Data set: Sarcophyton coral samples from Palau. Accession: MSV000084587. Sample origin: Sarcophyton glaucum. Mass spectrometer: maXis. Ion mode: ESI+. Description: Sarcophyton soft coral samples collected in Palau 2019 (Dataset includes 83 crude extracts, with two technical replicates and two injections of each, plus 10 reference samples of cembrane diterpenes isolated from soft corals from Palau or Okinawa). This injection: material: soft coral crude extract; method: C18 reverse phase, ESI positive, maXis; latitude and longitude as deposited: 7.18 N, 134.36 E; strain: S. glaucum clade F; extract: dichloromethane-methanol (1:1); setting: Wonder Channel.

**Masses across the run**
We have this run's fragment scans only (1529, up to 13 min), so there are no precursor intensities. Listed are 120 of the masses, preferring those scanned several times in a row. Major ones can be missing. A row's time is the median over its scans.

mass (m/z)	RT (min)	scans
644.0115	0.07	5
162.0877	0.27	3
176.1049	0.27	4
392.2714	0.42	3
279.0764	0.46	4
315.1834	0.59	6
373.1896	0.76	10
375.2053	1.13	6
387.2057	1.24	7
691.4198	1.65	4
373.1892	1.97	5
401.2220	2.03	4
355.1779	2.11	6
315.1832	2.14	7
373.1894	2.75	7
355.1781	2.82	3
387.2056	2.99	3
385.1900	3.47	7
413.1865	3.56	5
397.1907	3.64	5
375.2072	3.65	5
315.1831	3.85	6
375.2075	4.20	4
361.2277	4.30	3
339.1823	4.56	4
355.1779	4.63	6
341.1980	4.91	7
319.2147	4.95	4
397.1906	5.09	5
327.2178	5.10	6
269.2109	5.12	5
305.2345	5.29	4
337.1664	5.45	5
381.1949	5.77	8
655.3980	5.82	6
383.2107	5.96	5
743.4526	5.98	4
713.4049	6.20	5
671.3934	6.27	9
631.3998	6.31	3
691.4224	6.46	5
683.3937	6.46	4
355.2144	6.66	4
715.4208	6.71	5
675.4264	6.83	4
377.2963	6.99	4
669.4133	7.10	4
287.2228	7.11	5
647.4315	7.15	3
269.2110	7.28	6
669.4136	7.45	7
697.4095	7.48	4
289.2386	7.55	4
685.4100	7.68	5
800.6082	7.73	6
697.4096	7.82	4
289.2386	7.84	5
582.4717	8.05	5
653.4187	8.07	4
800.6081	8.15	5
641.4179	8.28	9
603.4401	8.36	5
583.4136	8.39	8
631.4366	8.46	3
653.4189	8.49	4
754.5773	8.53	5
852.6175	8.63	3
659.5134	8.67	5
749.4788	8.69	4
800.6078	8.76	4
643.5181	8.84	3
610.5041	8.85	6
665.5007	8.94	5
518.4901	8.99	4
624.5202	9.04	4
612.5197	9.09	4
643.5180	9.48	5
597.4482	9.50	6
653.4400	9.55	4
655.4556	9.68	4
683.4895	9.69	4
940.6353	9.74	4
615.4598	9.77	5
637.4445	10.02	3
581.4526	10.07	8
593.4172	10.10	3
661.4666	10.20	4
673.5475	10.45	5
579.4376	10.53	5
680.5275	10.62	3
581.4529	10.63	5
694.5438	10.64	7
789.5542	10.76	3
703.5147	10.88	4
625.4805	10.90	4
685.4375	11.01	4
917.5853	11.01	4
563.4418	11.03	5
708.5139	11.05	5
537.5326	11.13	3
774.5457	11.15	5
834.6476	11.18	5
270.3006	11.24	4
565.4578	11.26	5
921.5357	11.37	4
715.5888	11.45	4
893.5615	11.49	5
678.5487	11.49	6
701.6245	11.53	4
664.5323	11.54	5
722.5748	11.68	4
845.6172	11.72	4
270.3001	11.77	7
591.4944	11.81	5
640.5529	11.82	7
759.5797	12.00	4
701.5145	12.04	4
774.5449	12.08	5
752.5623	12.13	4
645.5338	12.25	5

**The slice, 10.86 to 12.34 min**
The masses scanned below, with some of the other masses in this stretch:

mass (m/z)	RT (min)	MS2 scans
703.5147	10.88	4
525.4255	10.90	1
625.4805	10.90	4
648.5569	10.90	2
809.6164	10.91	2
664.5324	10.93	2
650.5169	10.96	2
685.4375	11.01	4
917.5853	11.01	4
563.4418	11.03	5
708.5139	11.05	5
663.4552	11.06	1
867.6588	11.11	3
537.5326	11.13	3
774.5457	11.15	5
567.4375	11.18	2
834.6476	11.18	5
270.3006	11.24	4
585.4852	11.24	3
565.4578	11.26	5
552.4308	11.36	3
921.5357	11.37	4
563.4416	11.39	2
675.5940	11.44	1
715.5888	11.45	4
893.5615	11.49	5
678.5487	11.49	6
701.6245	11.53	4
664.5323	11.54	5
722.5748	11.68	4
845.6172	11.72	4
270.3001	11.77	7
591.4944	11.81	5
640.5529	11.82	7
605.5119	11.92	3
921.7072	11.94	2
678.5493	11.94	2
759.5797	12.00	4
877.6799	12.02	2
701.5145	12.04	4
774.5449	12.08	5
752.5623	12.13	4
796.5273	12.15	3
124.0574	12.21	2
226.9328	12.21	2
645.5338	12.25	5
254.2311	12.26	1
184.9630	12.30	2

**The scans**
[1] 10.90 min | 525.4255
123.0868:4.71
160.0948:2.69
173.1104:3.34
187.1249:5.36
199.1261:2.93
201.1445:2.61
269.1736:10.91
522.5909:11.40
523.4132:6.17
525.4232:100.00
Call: Unknown.

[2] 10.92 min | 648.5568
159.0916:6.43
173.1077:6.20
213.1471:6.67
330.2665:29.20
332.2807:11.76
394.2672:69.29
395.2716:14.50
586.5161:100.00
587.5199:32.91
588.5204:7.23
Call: By mass alone: 173.1077 C11H13N2+.

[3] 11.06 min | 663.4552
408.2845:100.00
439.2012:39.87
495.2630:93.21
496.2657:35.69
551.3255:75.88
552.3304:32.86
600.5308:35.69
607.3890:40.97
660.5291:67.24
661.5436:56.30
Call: Ion formula C42H64O4P+; adduct and structure open.

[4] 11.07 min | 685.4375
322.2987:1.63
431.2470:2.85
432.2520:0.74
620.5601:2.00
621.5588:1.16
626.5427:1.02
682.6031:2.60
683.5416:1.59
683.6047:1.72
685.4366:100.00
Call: Ion formula C42H63NaO4P+; adduct and structure open. Another ion of the same compound would help confirm this.

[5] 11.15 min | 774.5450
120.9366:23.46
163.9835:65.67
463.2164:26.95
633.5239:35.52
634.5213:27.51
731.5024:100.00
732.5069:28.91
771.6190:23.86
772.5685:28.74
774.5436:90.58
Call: Neutral losses: C2H8NO4P to 633.5239.

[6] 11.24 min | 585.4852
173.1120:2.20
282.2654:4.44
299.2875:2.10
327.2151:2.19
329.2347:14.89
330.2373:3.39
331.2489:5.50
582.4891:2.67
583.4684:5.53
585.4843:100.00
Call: No annotation.

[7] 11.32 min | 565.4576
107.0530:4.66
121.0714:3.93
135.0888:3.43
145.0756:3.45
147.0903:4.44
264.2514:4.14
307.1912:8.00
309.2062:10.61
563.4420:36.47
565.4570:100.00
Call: Ranked ion formulas (unconfirmed): C33H61N2O5+ 0.14. By mass alone: 145.0756 C9H9N2+.

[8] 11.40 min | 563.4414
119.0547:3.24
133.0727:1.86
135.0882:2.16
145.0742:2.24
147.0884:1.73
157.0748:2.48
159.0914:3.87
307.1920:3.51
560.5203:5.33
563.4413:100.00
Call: Unassigned.

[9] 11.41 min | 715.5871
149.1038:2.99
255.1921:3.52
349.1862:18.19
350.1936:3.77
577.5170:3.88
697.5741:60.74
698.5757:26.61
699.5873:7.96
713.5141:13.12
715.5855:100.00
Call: Best ion formula, uncertain: C45H79O6+. This scan alone may not settle the call.

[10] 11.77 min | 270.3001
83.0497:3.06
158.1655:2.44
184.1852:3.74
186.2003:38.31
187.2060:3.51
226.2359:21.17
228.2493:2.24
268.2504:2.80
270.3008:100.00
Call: Unknown.

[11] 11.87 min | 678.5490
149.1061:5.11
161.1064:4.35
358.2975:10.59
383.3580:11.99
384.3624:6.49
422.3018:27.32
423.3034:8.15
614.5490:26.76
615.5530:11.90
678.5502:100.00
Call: Unknown.

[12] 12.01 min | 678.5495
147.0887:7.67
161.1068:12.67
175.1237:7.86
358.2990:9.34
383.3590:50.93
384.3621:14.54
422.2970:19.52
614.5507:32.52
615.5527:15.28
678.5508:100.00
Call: By mass alone: 161.1068 C10H13N2+.

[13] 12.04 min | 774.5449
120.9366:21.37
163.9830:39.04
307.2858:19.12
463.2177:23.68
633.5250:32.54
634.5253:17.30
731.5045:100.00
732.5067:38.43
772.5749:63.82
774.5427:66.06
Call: Neutral losses: C2H8NO4P to 633.5250.

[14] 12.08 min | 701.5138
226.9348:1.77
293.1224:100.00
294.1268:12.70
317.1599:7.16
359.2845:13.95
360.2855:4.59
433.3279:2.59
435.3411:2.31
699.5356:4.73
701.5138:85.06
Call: Ranked ion formulas (unconfirmed): C38H73N2O7S+ 0.30.

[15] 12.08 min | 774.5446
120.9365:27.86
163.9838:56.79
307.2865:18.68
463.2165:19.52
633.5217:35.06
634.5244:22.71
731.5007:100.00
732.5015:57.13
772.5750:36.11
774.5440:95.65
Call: Best ion formula, uncertain: C43H78NNaO7P+. Another ion of the same compound would help confirm this. Estimated probability 0.64.
Peak assignments:
  633.5217 = C41H70NaO3+
  731.5007 = C41H73NaO7P+ (loss of C2H5N)
  774.5440 = precursor

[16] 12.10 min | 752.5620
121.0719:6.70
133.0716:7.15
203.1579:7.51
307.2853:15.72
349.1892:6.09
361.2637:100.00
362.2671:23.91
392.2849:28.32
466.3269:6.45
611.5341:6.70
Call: Ion formula C43H79NO7P+; adduct and structure open. This scan alone may not settle the call.

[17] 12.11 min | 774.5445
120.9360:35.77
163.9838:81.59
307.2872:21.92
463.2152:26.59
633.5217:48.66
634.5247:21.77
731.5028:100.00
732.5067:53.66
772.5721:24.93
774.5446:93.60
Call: Best ion formula, uncertain: C43H78NNaO7P+. Another ion of the same compound would help confirm this.

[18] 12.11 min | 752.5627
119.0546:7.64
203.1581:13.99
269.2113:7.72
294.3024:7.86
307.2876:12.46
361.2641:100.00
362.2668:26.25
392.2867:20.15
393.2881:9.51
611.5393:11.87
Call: Ion formula C43H79NO7P+; adduct and structure open. This scan alone may not settle the call.

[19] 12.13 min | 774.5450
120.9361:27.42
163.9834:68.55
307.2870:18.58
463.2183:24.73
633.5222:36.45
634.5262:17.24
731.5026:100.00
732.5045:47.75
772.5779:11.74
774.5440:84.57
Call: Best ion formula, uncertain: C43H78NNaO7P+. Another ion of the same compound would help confirm this.

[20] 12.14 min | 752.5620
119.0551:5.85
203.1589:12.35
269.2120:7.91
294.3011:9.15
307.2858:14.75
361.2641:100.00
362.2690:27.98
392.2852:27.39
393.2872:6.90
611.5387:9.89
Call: Ion formula C43H79NO7P+; adduct and structure open. This scan alone may not settle the call.

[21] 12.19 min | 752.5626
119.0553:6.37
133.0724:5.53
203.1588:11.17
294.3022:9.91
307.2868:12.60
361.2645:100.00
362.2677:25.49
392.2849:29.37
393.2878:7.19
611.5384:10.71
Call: Tentatively the lipid PE O-38:5 (C43H78NO7P, [M+H]+). This scan alone may not settle the call. Estimated probability 0.66.
Peak assignments:
  611.5384 = C41H71O3+

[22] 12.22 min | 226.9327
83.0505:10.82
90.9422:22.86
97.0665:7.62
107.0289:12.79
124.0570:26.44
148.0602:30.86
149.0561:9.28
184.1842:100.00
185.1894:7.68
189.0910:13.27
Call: Reads as inorganic or metal-containing ion. This scan alone may not settle the call. Estimated probability 0.63.

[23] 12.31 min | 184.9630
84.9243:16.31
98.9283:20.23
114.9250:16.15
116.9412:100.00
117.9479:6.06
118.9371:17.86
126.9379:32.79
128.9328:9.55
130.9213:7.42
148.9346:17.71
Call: Reads as inorganic or metal-containing ion. Estimated probability 0.80.

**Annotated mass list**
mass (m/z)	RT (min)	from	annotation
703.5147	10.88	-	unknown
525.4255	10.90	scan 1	unknown
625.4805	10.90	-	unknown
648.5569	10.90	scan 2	unknown
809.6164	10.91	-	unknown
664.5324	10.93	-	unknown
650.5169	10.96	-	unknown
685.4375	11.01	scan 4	probably C42H63NaO4P+
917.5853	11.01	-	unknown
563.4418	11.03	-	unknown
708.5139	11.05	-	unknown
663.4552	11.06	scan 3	probably C42H64O4P+
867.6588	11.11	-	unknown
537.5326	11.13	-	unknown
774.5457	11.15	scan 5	unknown
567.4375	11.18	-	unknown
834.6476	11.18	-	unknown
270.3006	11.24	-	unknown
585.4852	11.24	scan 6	unknown
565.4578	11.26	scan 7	unknown
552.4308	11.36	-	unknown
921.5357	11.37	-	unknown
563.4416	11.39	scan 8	unknown
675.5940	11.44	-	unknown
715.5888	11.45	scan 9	tentatively C45H79O6+
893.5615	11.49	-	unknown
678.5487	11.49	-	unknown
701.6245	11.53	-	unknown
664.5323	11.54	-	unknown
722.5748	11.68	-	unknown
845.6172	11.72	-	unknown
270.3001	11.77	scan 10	unknown
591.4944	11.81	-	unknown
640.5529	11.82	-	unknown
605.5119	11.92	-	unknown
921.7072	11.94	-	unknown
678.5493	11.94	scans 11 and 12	unknown
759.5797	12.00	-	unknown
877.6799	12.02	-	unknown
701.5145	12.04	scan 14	unknown
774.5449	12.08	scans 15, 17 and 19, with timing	probably [M+Na]+ of the molecule that gives 752.5623 (tentatively PE O-38:5)
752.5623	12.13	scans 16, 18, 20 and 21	tentatively PE O-38:5, C43H78NO7P [M+H]+
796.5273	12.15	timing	probably [M+2Na-H]+ of the molecule that gives 752.5623 (tentatively PE O-38:5)
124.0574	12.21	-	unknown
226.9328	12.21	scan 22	probably an inorganic or metal-containing ion
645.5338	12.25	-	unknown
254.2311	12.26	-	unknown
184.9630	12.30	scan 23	probably an inorganic or metal-containing ion

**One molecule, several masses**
- At 12.13 min, 3 masses probably come from one molecule, tentatively PE O-38:5 (C43H78NO7P): 752.5623 [M+H]+, 774.5449 [M+Na]+ and 796.5273 [M+2Na-H]+.